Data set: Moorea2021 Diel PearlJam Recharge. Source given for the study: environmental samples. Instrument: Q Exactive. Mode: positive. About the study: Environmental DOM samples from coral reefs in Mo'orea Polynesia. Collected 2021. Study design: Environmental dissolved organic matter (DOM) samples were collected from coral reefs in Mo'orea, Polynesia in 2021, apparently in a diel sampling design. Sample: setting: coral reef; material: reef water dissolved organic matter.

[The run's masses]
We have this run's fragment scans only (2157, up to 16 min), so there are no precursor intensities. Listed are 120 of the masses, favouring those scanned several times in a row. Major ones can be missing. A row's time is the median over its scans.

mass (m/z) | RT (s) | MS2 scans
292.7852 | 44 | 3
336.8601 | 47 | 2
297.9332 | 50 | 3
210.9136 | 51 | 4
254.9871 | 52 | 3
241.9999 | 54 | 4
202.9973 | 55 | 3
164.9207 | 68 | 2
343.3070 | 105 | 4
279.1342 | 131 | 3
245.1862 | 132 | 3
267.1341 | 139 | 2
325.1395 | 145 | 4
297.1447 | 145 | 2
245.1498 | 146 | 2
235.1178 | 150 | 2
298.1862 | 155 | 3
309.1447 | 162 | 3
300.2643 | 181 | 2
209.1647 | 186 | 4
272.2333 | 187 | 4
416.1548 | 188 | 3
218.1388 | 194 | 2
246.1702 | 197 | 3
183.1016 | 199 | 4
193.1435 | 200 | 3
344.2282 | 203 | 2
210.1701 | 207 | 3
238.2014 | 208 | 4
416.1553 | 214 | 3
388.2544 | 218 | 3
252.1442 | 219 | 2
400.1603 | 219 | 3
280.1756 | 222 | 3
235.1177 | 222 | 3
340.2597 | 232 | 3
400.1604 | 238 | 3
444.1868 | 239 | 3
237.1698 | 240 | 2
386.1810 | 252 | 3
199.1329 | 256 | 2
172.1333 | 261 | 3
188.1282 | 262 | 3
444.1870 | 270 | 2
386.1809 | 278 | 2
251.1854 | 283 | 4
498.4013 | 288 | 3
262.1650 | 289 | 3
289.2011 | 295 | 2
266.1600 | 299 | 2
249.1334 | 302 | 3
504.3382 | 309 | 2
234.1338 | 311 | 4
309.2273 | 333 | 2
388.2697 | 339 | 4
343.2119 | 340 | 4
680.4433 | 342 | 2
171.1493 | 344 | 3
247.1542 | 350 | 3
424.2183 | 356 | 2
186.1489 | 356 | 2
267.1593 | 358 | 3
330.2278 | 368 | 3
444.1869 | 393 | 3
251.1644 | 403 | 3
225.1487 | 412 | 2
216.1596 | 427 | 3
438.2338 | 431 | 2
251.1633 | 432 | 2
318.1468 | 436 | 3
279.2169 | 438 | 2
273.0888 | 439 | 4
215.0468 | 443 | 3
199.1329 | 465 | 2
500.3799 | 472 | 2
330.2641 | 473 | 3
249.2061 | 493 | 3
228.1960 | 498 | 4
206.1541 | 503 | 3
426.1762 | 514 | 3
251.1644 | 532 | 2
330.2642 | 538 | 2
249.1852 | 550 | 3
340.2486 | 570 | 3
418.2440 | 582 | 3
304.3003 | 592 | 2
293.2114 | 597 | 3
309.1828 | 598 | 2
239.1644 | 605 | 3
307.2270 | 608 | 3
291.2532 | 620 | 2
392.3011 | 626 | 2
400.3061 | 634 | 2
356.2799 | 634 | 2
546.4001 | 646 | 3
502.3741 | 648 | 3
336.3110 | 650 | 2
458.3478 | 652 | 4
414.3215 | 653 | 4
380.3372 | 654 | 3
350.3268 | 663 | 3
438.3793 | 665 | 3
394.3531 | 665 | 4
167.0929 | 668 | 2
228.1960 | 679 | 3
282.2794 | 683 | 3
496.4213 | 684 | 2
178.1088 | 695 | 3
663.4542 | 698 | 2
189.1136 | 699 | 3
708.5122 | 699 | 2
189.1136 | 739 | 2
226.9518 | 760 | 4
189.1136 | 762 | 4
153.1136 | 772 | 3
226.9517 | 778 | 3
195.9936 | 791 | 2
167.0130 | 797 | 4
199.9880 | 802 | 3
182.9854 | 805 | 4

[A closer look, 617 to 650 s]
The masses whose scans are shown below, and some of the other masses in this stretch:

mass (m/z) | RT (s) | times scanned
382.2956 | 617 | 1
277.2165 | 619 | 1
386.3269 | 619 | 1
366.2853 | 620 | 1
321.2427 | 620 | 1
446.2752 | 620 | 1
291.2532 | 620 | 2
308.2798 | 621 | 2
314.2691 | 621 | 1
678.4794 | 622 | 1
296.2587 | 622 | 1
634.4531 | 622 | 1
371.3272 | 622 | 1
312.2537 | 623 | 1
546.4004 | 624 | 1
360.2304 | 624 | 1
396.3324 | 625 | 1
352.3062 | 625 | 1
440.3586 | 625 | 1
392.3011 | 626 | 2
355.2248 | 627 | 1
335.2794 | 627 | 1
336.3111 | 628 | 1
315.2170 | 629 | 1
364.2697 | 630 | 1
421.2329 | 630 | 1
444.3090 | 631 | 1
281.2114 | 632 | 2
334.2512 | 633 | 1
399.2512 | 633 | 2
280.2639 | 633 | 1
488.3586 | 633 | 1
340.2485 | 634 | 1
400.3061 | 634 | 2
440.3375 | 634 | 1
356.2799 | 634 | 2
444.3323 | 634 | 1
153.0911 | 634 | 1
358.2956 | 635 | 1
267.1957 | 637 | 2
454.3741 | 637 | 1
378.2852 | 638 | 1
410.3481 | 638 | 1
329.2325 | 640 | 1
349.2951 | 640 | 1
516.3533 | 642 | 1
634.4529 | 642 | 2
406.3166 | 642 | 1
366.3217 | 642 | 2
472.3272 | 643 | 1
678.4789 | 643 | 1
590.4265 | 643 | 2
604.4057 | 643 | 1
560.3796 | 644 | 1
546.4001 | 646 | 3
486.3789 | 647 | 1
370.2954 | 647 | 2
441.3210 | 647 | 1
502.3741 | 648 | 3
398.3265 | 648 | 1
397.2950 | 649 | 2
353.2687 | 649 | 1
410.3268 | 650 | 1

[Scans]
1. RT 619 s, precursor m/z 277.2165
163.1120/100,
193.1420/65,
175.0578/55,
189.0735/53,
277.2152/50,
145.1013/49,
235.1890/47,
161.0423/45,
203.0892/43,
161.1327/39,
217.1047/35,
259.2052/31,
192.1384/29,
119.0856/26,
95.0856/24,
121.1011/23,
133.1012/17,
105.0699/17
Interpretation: Ion formula C18H29O2+; adduct and structure open. Possibly formed in the source.
Peak formulas, by exact mass:
95.0856 = C7H11+
105.0699 = C8H9+
119.0856 = C9H11+
121.1011 = C9H13+
133.1012 = C10H13+
145.1013 = C11H13+
161.1327 = C12H17+
163.1120 = C11H15O+
259.2052 = C18H27O+ loss of H2O
277.2152 = C18H29O2+ precursor

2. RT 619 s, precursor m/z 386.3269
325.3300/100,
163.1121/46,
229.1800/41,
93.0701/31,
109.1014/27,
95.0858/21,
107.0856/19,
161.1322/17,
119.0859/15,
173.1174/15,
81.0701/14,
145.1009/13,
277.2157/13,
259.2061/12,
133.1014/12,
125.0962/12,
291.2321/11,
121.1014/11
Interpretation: Tentative composition C22H44NO4+.
Peak formulas, by exact mass:
81.0701 = C6H9+
93.0701 = C7H9+
95.0858 = C7H11+
107.0856 = C8H11+
109.1014 = C8H13+
119.0859 = C9H11+
121.1014 = C9H13+
125.0962 = C8H13O+
133.1014 = C10H13+
145.1009 = C11H13+
161.1322 = C12H17+
163.1121 = C11H15O+
173.1174 = C9H17O3+
229.1800 = C13H25O3+
291.2321 = C19H31O2+

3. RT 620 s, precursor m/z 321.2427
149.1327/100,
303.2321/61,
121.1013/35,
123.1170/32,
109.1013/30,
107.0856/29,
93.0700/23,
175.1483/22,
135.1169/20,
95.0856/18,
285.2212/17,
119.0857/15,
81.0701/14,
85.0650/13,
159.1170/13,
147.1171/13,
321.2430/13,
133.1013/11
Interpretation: Ion formula C20H33O3+; adduct and structure open.
Peak formulas, by exact mass:
81.0701 = C6H9+
85.0650 = C5H9O+
93.0700 = C7H9+
95.0856 = C7H11+
107.0856 = C8H11+
109.1013 = C8H13+
119.0857 = C9H11+
121.1013 = C9H13+
123.1170 = C9H15+
133.1013 = C10H13+
135.1169 = C10H15+
147.1171 = C11H15+
149.1327 = C11H17+
159.1170 = C12H15+
175.1483 = C13H19+
285.2212 = C20H29O+ loss of 2 H2O
303.2321 = C20H31O2+ loss of H2O
321.2430 = C20H33O3+ precursor

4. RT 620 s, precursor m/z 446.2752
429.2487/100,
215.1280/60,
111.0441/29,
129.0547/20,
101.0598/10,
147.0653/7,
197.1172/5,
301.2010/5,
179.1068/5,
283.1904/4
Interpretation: Ion formula C22H40NO8+; adduct and structure open.
Peak formulas, by exact mass:
101.0598 = C5H9O2+
111.0441 = C6H7O2+
129.0547 = C6H9O3+
147.0653 = C6H11O4+
179.1068 = C11H15O2+
197.1172 = C11H17O3+
215.1280 = C11H19O4+
283.1904 = C16H27O4+
301.2010 = C16H29O5+
429.2487 = C22H37O8+ loss of NH3

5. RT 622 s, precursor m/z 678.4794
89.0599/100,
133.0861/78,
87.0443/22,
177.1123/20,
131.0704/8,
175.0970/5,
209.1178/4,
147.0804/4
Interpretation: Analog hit: Nonoxynol-9 | CCCCCCCCCc1ccc(OCCOCCOCCOCCOCCOCCOCCOCCOCCO)cc1 | [M+NH4]+ | delta +44.0262 | +C2H4O. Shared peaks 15, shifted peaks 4. Likely C35H64O11, observed as [M+NH4]+. The link is tentative.
Peak formulas, by exact mass:
87.0443 = C4H7O2+
89.0599 = C4H9O2+
131.0704 = C6H11O3+
133.0861 = C6H13O3+
147.0804 = C10H11O+
175.0970 = C8H15O4+
177.1123 = C8H17O4+
209.1178 = C12H17O3+

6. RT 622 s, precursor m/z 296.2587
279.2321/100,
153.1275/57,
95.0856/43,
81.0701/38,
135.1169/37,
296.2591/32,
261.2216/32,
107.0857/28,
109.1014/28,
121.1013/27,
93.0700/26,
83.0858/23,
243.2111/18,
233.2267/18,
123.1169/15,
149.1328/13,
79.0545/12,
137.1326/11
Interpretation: Ion formula C18H34NO2+; adduct and structure open.
Peak formulas, by exact mass:
79.0545 = C6H7+
81.0701 = C6H9+
83.0858 = C6H11+
93.0700 = C7H9+
95.0856 = C7H11+
107.0857 = C8H11+
109.1014 = C8H13+
121.1013 = C9H13+
123.1169 = C9H15+
135.1169 = C10H15+
137.1326 = C10H17+
149.1328 = C11H17+
153.1275 = C10H17O+
233.2267 = C17H29+ loss of CH5NO2
243.2111 = C18H27+ loss of 2 H2O + NH3
261.2216 = C18H29O+ loss of H2O + NH3
279.2321 = C18H31O2+ loss of NH3
296.2591 = C18H34NO2+ precursor

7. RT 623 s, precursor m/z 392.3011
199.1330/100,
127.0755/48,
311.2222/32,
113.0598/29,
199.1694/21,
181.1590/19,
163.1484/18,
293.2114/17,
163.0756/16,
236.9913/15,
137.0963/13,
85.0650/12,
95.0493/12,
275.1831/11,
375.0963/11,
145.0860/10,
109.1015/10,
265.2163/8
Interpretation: Likely formula C20H38O6 ([M+NH4]+, ion C20H42NO6+).
Peak formulas, by exact mass:
85.0650 = C5H9O+
95.0493 = C6H7O+
109.1015 = C8H13+
113.0598 = C6H9O2+
127.0755 = C7H11O2+
137.0963 = C9H13O+
145.0860 = C7H13O3+
163.0756 = C10H11O2+
163.1484 = C12H19+
181.1590 = C12H21O+
199.1330 = C11H19O3+
199.1694 = C12H23O2+
265.2163 = C17H29O2+
293.2114 = C18H29O3+
311.2222 = C18H31O4+

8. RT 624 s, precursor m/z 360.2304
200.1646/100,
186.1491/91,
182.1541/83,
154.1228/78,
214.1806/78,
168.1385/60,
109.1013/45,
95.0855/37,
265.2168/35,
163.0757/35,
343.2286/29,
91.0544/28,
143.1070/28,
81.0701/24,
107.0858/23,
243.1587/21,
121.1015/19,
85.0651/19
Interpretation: Fragments with one fitting formula: 168.1385 C10H18NO+, 154.1228 C9H16NO+, 143.1070 C8H15O2+, 121.1015 C9H13+, 109.1013 C8H13+, 107.0858 C8H11+, 95.0855 C7H11+, 91.0544 C7H7+, 85.0651 C5H9O+, 81.0701 C6H9+. Often a marker: 91.0544 (benzyl or tropylium); isomers are possible. Ranked ion formulas (unconfirmed): C18H35NO4P+ 0.24. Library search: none.

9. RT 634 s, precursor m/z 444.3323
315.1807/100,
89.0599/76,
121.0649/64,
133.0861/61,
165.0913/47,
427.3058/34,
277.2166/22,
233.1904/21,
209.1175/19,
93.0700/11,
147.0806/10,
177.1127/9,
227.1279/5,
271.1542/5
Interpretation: Likely CC(C)(C)CC(C)(C)c1ccc(OCCOCCOCCOCCOCCO)cc1 (C24H42O6, [M+NH4]+). Class: Benzene and substituted derivatives.
Peak formulas, by exact mass:
93.0700 = C7H9+
121.0649 = C8H9O+
147.0806 = C10H11O+
165.0913 = C10H13O2+
209.1175 = C12H17O3+
227.1279 = C12H19O4+
233.1904 = C16H25O+ (piece *CCOc1ccc(C(C)(C)CC(C)(C)C)cc1)
271.1542 = C14H23O5+
315.1807 = C16H27O6+ (piece *c1ccc(OCCOCCOCCOCCOCCO)cc1)
427.3058 = C24H43O6+ loss of NH3
Candidates for C24H42O6 [M+NH4]+, with the chance of each:
CC(C)(C)CC(C)(C)c1ccc(OCCOCCOCCOCCOCCO)cc1, p=0.76
not listed, p=0.24

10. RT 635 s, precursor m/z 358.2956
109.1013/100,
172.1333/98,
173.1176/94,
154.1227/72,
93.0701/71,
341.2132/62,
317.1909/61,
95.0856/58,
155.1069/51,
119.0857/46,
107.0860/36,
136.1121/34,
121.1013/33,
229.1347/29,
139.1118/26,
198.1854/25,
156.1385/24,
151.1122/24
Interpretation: Tentative composition C20H40NO4+.
Peak formulas, by exact mass:
93.0701 = C7H9+
95.0856 = C7H11+
107.0860 = C8H11+
109.1013 = C8H13+
119.0857 = C9H11+
121.1013 = C9H13+
136.1121 = C9H14N+
139.1118 = C9H15O+
151.1122 = C10H15O+
154.1227 = C9H16NO+
155.1069 = C9H15O2+
156.1385 = C9H18NO+
172.1333 = C9H18NO2+
173.1176 = C9H17O3+
198.1854 = C12H24NO+

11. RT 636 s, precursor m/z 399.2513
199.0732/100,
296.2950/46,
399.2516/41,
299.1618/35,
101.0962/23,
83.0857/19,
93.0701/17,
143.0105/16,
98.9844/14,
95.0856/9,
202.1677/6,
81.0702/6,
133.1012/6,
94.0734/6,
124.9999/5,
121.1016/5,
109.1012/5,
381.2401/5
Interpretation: Likely Tri(butoxyethyl)phosphate, CCCCOCCOP(=O)(OCCOCCCC)OCCOCCCC (C18H39O7P, [M+H]+). Class: Organic phosphoric acids and derivatives.
Peak formulas, by exact mass:
81.0702 = C6H9+
83.0857 = C6H11+
93.0701 = C7H9+
95.0856 = C7H11+
98.9844 = H4O4P+
101.0962 = C6H13O+ (piece *CCOCCCC)
109.1012 = C8H13+
121.1016 = C9H13+
124.9999 = C2H6O4P+
133.1012 = C10H13+
143.0105 = C2H8O5P+
199.0732 = C6H16O5P+
299.1618 = C12H28O6P+ (piece *OP(=O)(OCCOCCCC)OCCOCCCC)
381.2401 = C18H38O6P+ loss of H2O
399.2516 = C18H40O7P+ precursor
Candidates for C18H39O7P [M+H]+, with the chance of each:
Tri(butoxyethyl)phosphate, CCCCOCCOP(=O)(OCCOCCCC)OCCOCCCC, p=0.89
not listed, p=0.11

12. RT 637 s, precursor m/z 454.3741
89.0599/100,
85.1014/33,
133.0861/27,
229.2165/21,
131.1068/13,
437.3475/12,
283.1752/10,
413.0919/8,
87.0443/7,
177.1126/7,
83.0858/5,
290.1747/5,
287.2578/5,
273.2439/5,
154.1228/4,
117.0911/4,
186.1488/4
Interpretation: [M+NH4]+ of C23H48O7; a weak lead is CCCCCCCCCCCOCCOCCOCCOCCOCCOCCO or something close to it.
Peak formulas, by exact mass:
83.0858 = C6H11+
85.1014 = C6H13+
87.0443 = C4H7O2+
89.0599 = C4H9O2+
117.0911 = C6H13O2+
131.1068 = C7H15O2+
133.0861 = C6H13O3+
154.1228 = C9H16NO+
177.1126 = C8H17O4+
186.1488 = C10H20NO2+
229.2165 = C14H29O2+
283.1752 = C12H27O7+
437.3475 = C23H49O7+ loss of NH3

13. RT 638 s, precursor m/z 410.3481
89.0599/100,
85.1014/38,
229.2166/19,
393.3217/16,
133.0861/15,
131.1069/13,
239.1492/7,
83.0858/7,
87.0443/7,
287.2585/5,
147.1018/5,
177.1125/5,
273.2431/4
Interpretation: [M+NH4]+ of C21H44O6; a weak lead is 2-[2-[2-[2-(2-undecoxyethoxy)ethoxy]ethoxy]ethoxy]ethanol, CCCCCCCCCCCOCCOCCOCCOCCOCCO or something close to it. Class: Organooxygen compounds.
Peak formulas, by exact mass:
83.0858 = C6H11+
85.1014 = C6H13+
87.0443 = C4H7O2+
131.1069 = C7H15O2+
147.1018 = C7H15O3+
239.1492 = C10H23O6+
393.3217 = C21H45O6+ loss of NH3

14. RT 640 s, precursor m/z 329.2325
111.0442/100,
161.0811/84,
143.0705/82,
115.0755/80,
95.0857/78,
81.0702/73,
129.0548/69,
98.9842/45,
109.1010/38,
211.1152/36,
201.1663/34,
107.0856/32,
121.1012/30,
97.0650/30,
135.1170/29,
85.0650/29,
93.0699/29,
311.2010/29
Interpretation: Likely formula C18H32O5 ([M+H]+, ion C18H33O5+).
Peak formulas, by exact mass:
81.0702 = C6H9+
85.0650 = C5H9O+
93.0699 = C7H9+
95.0857 = C7H11+
97.0650 = C6H9O+
107.0856 = C8H11+
109.1010 = C8H13+
111.0442 = C6H7O2+
115.0755 = C6H11O2+
121.1012 = C9H13+
129.0548 = C6H9O3+
135.1170 = C10H15+
143.0705 = C7H11O3+
161.0811 = C7H13O4+

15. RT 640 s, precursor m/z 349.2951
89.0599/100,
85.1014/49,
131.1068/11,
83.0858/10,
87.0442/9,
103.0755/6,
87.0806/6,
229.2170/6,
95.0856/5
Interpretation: Likely formula C19H40O5 ([M+H]+, ion C19H41O5+).
Peak formulas, by exact mass:
83.0858 = C6H11+
85.1014 = C6H13+
87.0442 = C4H7O2+
87.0806 = C5H11O+
95.0856 = C7H11+
103.0755 = C5H11O2+
131.1068 = C7H15O2+
229.2170 = C14H29O2+
Candidates for C19H40O5 [M+H]+, with the chance of each:
CCCCCCCCCCOCCOCCOCCOCC(C)O (in silico), p=0.08
CCCCCCCCCCOCC(C)OCCOCCOCCO (in silico), p=0.03
CCCCCCCCCCOCCOCCOCCOCCCO (in silico), p=0.03
not listed, p=0.86

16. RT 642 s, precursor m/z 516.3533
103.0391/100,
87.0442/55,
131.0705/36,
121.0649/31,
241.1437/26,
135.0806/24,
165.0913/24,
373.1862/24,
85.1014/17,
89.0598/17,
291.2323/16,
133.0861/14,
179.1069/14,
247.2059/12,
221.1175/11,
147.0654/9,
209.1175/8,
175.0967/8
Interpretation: [M+NH4]+ of C27H46O8; a weak lead is CCCCCCCCCc1ccc(OCCOCCOCCOCCOCCOCC(=O)O)cc1 or something close to it.
Peak formulas, by exact mass:
85.1014 = C6H13+
87.0442 = C4H7O2+
103.0391 = C4H7O3+
121.0649 = C8H9O+
131.0705 = C6H11O3+
135.0806 = C9H11O+
147.0654 = C6H11O4+
165.0913 = C10H13O2+
175.0967 = C8H15O4+
179.1069 = C11H15O2+
209.1175 = C12H17O3+
221.1175 = C13H17O3+
241.1437 = C13H21O4+
247.2059 = C17H27O+
291.2323 = C19H31O2+
373.1862 = C18H29O8+
Candidates for C27H46O8 [M+NH4]+, with the chance of each:
CCCCCCCCCc1ccc(OCCOCCOCCOCCOCCOCC(=O)O)cc1, p=0.42
CCC(C)CCC(CC)c1ccc(OCCOCCOCCOCCOCCOCC(=O)O)cc1, p=0.08
not listed, p=0.50

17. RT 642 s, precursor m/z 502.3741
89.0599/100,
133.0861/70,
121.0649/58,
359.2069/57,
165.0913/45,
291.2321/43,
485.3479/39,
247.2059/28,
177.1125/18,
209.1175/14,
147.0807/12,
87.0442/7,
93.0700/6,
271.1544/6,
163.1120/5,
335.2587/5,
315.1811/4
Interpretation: Likely formula C27H48O7 ([M+NH4]+, ion C27H52NO7+).
Peak formulas, by exact mass:
87.0442 = C4H7O2+
93.0700 = C7H9+
121.0649 = C8H9O+
147.0807 = C10H11O+
163.1120 = C11H15O+
165.0913 = C10H13O2+
209.1175 = C12H17O3+
247.2059 = C17H27O+
271.1544 = C14H23O5+
315.1811 = C16H27O6+
359.2069 = C18H31O7+
485.3479 = C27H49O7+ loss of NH3
Candidates for C27H48O7 [M+NH4]+, with the chance of each:
CCCCCCC(C)(C)c1ccc(OCCOCCOCCOCCOCCOCCO)cc1, p=0.21
CCCCCCCCCc1ccc(OCCOCCOCCOCCOCCOCCO)cc1, p=0.14
not listed, p=0.65

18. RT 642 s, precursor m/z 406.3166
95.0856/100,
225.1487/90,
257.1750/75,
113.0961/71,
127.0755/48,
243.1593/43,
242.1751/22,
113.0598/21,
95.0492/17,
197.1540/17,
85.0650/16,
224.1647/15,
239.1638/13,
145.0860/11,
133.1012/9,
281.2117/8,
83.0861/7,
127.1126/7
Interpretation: Likely formula C21H40O6 ([M+NH4]+, ion C21H44NO6+). A better scan would help confirm this.
Peak formulas, by exact mass:
83.0861 = C6H11+
85.0650 = C5H9O+
95.0492 = C6H7O+
95.0856 = C7H11+
113.0598 = C6H9O2+
113.0961 = C7H13O+
127.0755 = C7H11O2+
127.1126 = C8H15O+
133.1012 = C10H13+
145.0860 = C7H13O3+
197.1540 = C12H21O2+

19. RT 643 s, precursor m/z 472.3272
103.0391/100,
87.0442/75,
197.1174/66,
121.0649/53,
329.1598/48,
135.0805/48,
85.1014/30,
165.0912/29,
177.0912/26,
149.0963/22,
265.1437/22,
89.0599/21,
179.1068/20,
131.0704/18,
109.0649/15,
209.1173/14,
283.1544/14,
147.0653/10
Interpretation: [M+NH4]+ of C25H42O7; a weak lead is CCCCCCCCCc1ccc(OCCOCCOCCOCCOCC(=O)O)cc1 or something close to it.
Peak formulas, by exact mass:
85.1014 = C6H13+
87.0442 = C4H7O2+
103.0391 = C4H7O3+
109.0649 = C7H9O+
121.0649 = C8H9O+
131.0704 = C6H11O3+
135.0805 = C9H11O+
147.0653 = C6H11O4+
149.0963 = C10H13O+
165.0912 = C10H13O2+
177.0912 = C11H13O2+
179.1068 = C11H15O2+
197.1174 = C11H17O3+
209.1173 = C12H17O3+
283.1544 = C15H23O5+
329.1598 = C16H25O7+
Candidates for C25H42O7 [M+NH4]+, with the chance of each:
CCCCCCCCCc1ccc(OCCOCCOCCOCCOCC(=O)O)cc1, p=0.21
CCC(C)CCC(CC)c1ccc(OCCOCCOCCOCCOCC(=O)O)cc1, p=0.09
CCCCCCC(C)(C)c1ccc(OCCOCCOCCOCCOCC(=O)O)cc1 (in silico), p=0.05
not listed, p=0.65

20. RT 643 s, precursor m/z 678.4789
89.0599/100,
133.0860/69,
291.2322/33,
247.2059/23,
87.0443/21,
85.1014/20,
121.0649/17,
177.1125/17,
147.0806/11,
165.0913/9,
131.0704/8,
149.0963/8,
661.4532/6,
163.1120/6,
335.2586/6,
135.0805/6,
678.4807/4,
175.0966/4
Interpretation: [M+NH4]+ of C35H64O11; a weak lead is CCCCCCCCCc1ccc(OCCOCCOCCOCCOCCOCCOCCOCCOCCOCCO)cc1 or something close to it. Class: Phenol ethers.
Peak formulas, by exact mass:
85.1014 = C6H13+
87.0443 = C4H7O2+
89.0599 = C4H9O2+
121.0649 = C8H9O+
131.0704 = C6H11O3+
133.0860 = C6H13O3+
135.0805 = C9H11O+
147.0806 = C10H11O+
149.0963 = C10H13O+
163.1120 = C11H15O+
165.0913 = C10H13O2+
175.0966 = C8H15O4+
177.1125 = C8H17O4+
247.2059 = C17H27O+
291.2322 = C19H31O2+
335.2586 = C21H35O3+
661.4532 = C35H65O11+ loss of NH3
678.4807 = C35H68NO11+ precursor
Candidates for C35H64O11 [M+NH4]+, with the chance of each:
CCCCCCCCCc1ccc(OCCOCCOCCOCCOCCOCCOCCOCCOCCOCCO)cc1, p=0.18
CCCCCCC(C)(C)c1ccc(OCCOCCOCCOCCOCCOCCOCCOCCOCCOCCO)cc1, p=0.14
CC(C)CC(C)CC(C)c1ccc(OCCOCCOCCOCCOCCOCCOCCOCCOCCOCCO)cc1, p=0.06
not listed, p=0.62

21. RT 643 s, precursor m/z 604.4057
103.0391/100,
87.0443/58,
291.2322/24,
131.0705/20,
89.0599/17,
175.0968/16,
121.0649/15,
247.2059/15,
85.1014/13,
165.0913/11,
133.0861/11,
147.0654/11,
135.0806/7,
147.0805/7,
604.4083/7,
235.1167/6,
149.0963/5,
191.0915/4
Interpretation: [M+NH4]+ of C31H54O10; a weak lead is CCCCCCCCCc1ccc(OCCOCCOCCOCCOCCOCCOCCOCC(=O)O)cc1 or something close to it. Class: Phenol ethers.
Peak formulas, by exact mass:
85.1014 = C6H13+
87.0443 = C4H7O2+
89.0599 = C4H9O2+
103.0391 = C4H7O3+
121.0649 = C8H9O+
131.0705 = C6H11O3+
133.0861 = C6H13O3+
135.0806 = C9H11O+
147.0654 = C6H11O4+
147.0805 = C10H11O+
149.0963 = C10H13O+
165.0913 = C10H13O2+
175.0968 = C8H15O4+
191.0915 = C8H15O5+
247.2059 = C17H27O+
291.2322 = C19H31O2+
604.4083 = C31H58NO10+ precursor
Candidates for C31H54O10 [M+NH4]+, with the chance of each:
CCCCCCCCCc1ccc(OCCOCCOCCOCCOCCOCCOCCOCC(=O)O)cc1, p=0.39
CCC(C)CCC(CC)c1ccc(OCCOCCOCCOCCOCCOCCOCCOCC(=O)O)cc1, p=0.05
CCCCCCC(C)(C)c1ccc(OCCOCCOCCOCCOCCOCCOCCOCC(=O)O)cc1 (in silico), p=0.03
not listed, p=0.53

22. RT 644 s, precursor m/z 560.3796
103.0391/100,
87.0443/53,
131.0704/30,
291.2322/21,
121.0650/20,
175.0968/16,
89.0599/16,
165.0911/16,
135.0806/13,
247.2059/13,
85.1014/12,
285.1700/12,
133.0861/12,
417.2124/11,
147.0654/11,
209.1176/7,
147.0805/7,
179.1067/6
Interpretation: [M+NH4]+ of C29H50O9; a weak lead is CCCCCCCCCc1ccc(OCCOCCOCCOCCOCCOCCOCC(=O)O)cc1 or something close to it.
Peak formulas, by exact mass:
85.1014 = C6H13+
87.0443 = C4H7O2+
89.0599 = C4H9O2+
103.0391 = C4H7O3+
121.0650 = C8H9O+
131.0704 = C6H11O3+
133.0861 = C6H13O3+
135.0806 = C9H11O+
147.0654 = C6H11O4+
147.0805 = C10H11O+
165.0911 = C10H13O2+
175.0968 = C8H15O4+
179.1067 = C11H15O2+
209.1176 = C12H17O3+
247.2059 = C17H27O+
285.1700 = C15H25O5+
291.2322 = C19H31O2+
417.2124 = C20H33O9+
Candidates for C29H50O9 [M+NH4]+, with the chance of each:
CCCCCCCCCc1ccc(OCCOCCOCCOCCOCCOCCOCC(=O)O)cc1, p=0.36
CCC(C)CCC(CC)c1ccc(OCCOCCOCCOCCOCCOCCOCC(=O)O)cc1, p=0.08
not listed, p=0.56

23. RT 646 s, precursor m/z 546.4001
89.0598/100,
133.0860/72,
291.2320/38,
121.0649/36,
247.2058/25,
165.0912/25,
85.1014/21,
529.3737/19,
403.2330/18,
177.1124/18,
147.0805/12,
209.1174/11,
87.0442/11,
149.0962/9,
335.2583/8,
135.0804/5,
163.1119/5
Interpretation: [M+NH4]+ of C29H52O8; a weak lead is CCCCCCCCCc1ccc(OCCOCCOCCOCCOCCOCCOCCO)cc1 or something close to it. Class: Benzene and substituted derivatives.
Peak formulas, by exact mass:
85.1014 = C6H13+
87.0442 = C4H7O2+
121.0649 = C8H9O+
135.0804 = C9H11O+
147.0805 = C10H11O+
149.0962 = C10H13O+
163.1119 = C11H15O+
165.0912 = C10H13O2+
209.1174 = C12H17O3+
247.2058 = C17H27O+
291.2320 = C19H31O2+
403.2330 = C20H35O8+
529.3737 = C29H53O8+ loss of NH3
Candidates for C29H52O8 [M+NH4]+, with the chance of each:
CCCCCCCCCc1ccc(OCCOCCOCCOCCOCCOCCOCCO)cc1, p=0.22
CCCCCCC(C)(C)c1ccc(OCCOCCOCCOCCOCCOCCOCCO)cc1, p=0.18
not listed, p=0.60

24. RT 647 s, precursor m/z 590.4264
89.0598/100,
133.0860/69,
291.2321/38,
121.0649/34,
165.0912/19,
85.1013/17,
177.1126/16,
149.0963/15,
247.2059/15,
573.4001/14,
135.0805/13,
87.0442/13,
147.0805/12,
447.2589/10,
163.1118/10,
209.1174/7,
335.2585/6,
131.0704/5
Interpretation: [M+NH4]+ of C31H56O9; a weak lead is CCCCCCCCCc1ccc(OCCOCCOCCOCCOCCOCCOCCOCCO)cc1 or something close to it. Class: Phenol ethers.
Peak formulas, by exact mass:
85.1013 = C6H13+
87.0442 = C4H7O2+
121.0649 = C8H9O+
131.0704 = C6H11O3+
135.0805 = C9H11O+
147.0805 = C10H11O+
149.0963 = C10H13O+
163.1118 = C11H15O+
165.0912 = C10H13O2+
209.1174 = C12H17O3+
247.2059 = C17H27O+
291.2321 = C19H31O2+
447.2589 = C22H39O9+
573.4001 = C31H57O9+ loss of NH3
Candidates for C31H56O9 [M+NH4]+, with the chance of each:
CCCCCCCCCc1ccc(OCCOCCOCCOCCOCCOCCOCCOCCO)cc1, p=0.30
CCCCCCC(C)(C)c1ccc(OCCOCCOCCOCCOCCOCCOCCOCCO)cc1, p=0.20
not listed, p=0.50

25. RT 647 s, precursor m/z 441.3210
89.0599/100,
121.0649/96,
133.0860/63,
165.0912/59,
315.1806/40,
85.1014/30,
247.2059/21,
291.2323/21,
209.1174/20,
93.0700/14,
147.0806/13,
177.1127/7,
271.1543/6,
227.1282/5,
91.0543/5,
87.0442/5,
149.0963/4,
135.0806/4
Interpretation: Likely formula C25H44O6 ([M+H]+, ion C25H45O6+). Class: Benzene and substituted derivatives.
Peak formulas, by exact mass:
85.1014 = C6H13+
87.0442 = C4H7O2+
91.0543 = C7H7+
93.0700 = C7H9+
121.0649 = C8H9O+
135.0806 = C9H11O+
147.0806 = C10H11O+
149.0963 = C10H13O+
165.0912 = C10H13O2+
209.1174 = C12H17O3+
227.1282 = C12H19O4+
247.2059 = C17H27O+
271.1543 = C14H23O5+
291.2323 = C19H31O2+
315.1806 = C16H27O6+
Candidates for C25H44O6 [M+H]+, with the chance of each:
CCCCCCC(C)(C)c1ccc(OCCOCCOCCOCCOCCO)cc1, p=0.23
CCCCCCCCCc1ccc(OCCOCCOCCOCCOCCO)cc1, p=0.22
not listed, p=0.55

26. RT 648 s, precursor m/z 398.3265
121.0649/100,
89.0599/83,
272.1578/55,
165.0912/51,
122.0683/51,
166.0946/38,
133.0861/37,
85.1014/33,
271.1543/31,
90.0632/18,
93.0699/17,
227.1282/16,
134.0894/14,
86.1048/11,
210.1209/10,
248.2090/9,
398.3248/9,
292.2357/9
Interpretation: Tentative composition C23H44NO4+. A better scan would help confirm this.
Peak formulas, by exact mass:
85.1014 = C6H13+
93.0699 = C7H9+
121.0649 = C8H9O+
165.0912 = C10H13O2+
227.1282 = C12H19O4+
398.3248 = C23H44NO4+ precursor

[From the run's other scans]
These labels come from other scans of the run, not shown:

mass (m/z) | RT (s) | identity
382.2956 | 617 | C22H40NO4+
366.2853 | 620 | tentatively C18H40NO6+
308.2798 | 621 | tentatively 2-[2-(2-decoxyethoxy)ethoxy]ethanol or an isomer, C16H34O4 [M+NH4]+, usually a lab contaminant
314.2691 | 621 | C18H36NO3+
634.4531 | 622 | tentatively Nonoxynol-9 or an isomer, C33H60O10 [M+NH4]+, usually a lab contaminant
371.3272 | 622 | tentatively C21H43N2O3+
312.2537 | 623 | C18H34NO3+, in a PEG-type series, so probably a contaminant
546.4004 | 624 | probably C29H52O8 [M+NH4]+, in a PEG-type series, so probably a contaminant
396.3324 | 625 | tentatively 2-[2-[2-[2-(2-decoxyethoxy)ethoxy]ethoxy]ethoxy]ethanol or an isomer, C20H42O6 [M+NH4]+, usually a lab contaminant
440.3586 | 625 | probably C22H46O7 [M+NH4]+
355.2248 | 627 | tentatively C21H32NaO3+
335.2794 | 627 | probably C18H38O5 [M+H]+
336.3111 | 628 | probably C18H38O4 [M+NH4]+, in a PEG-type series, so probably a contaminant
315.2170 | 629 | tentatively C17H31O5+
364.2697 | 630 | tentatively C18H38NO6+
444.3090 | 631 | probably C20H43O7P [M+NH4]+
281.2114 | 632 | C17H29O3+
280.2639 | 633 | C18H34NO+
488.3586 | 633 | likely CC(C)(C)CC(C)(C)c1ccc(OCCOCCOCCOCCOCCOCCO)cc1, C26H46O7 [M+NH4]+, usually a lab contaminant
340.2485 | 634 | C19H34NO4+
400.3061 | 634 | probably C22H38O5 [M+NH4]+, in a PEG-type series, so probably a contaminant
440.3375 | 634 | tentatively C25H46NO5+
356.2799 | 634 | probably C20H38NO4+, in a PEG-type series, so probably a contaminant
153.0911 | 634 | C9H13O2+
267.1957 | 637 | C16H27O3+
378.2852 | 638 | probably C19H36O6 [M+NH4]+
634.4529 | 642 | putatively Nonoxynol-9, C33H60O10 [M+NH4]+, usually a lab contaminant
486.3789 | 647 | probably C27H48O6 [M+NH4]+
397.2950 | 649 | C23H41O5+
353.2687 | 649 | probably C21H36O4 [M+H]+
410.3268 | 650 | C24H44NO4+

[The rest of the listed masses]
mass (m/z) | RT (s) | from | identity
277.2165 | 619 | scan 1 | C18H29O2+
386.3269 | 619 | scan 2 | tentatively C22H44NO4+
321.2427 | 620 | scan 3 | C20H33O3+
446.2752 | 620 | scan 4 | C22H40NO8+
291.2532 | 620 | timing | probably [M+H]+ of the molecule that gives 308.2798 (tentatively 2-[2-(2-decoxyethoxy)ethoxy]ethanol or an isomer), usually a lab contaminant
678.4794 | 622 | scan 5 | probably C35H64O11 [M+NH4]+, in a PEG-type series, so probably a contaminant
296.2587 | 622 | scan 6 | C18H34NO2+
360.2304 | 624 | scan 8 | unassigned
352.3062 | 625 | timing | probably [M+NH4]+ of the molecule that gives 335.2794 (C18H38O5)
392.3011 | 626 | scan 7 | probably C20H38O6 [M+NH4]+
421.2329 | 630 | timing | probably [M+Na]+ of the molecule that gives 399.2512 (likely Tri(butoxyethyl)phosphate), usually a lab contaminant
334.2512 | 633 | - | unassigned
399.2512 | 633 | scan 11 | likely Tri(butoxyethyl)phosphate, C18H39O7P [M+H]+, usually a lab contaminant
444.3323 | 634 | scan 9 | likely CC(C)(C)CC(C)(C)c1ccc(OCCOCCOCCOCCOCCO)cc1, C24H42O6 [M+NH4]+, usually a lab contaminant
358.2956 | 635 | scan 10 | tentatively C20H40NO4+
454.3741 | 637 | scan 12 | tentatively CCCCCCCCCCCOCCOCCOCCOCCOCCOCCO or an isomer, C23H48O7 [M+NH4]+, usually a lab contaminant
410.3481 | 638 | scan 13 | tentatively 2-[2-[2-[2-(2-undecoxyethoxy)ethoxy]ethoxy]ethoxy]ethanol or an isomer, C21H44O6 [M+NH4]+, usually a lab contaminant
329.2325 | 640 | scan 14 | probably C18H32O5 [M+H]+
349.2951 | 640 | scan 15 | probably C19H40O5 [M+H]+
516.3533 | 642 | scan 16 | tentatively CCCCCCCCCc1ccc(OCCOCCOCCOCCOCCOCC(=O)O)cc1 or an isomer, C27H46O8 [M+NH4]+, usually a lab contaminant
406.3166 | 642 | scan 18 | probably C21H40O6 [M+NH4]+
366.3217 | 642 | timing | probably [M+NH4]+ of the molecule that gives 349.2951 (C19H40O5)
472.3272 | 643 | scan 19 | tentatively CCCCCCCCCc1ccc(OCCOCCOCCOCCOCC(=O)O)cc1 or an isomer, C25H42O7 [M+NH4]+, usually a lab contaminant
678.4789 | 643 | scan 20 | tentatively CCCCCCCCCc1ccc(OCCOCCOCCOCCOCCOCCOCCOCCOCCOCCO)cc1 or an isomer, C35H64O11 [M+NH4]+, usually a lab contaminant
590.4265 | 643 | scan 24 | tentatively CCCCCCCCCc1ccc(OCCOCCOCCOCCOCCOCCOCCOCCO)cc1 or an isomer, C31H56O9 [M+NH4]+, usually a lab contaminant
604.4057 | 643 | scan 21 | tentatively CCCCCCCCCc1ccc(OCCOCCOCCOCCOCCOCCOCCOCC(=O)O)cc1 or an isomer, C31H54O10 [M+NH4]+, usually a lab contaminant
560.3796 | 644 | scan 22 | tentatively CCCCCCCCCc1ccc(OCCOCCOCCOCCOCCOCCOCC(=O)O)cc1 or an isomer, C29H50O9 [M+NH4]+, usually a lab contaminant
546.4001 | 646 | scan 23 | tentatively CCCCCCCCCc1ccc(OCCOCCOCCOCCOCCOCCOCCO)cc1 or an isomer, C29H52O8 [M+NH4]+, usually a lab contaminant
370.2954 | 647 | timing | probably [M+NH4]+ of the molecule that gives 353.2687 (C21H36O4)
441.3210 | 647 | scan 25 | probably C25H44O6 [M+H]+
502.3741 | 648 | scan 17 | probably C27H48O7 [M+NH4]+, in a PEG-type series, so probably a contaminant
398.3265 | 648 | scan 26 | tentatively C23H44NO4+

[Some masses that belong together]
- At 621 s, 2 masses probably come from one molecule, tentatively 2-[2-(2-decoxyethoxy)ethoxy]ethanol or an isomer (C16H34O4), usually a lab contaminant: 308.2798 [M+NH4]+ and 291.2532 [M+H]+.
- At 627 s, 2 masses probably come from one molecule, C18H38O5: 335.2794 [M+H]+ and 352.3062 [M+NH4]+.
- At 633 s, 2 masses probably come from one molecule, likely Tri(butoxyethyl)phosphate (C18H39O7P), usually a lab contaminant: 399.2512 [M+H]+ and 421.2329 [M+Na]+.
- At 640 s, 2 masses probably come from one molecule, C19H40O5: 349.2951 [M+H]+ and 366.3217 [M+NH4]+.
- At 649 s, 2 masses probably come from one molecule, C21H36O4: 353.2687 [M+H]+ and 370.2954 [M+NH4]+.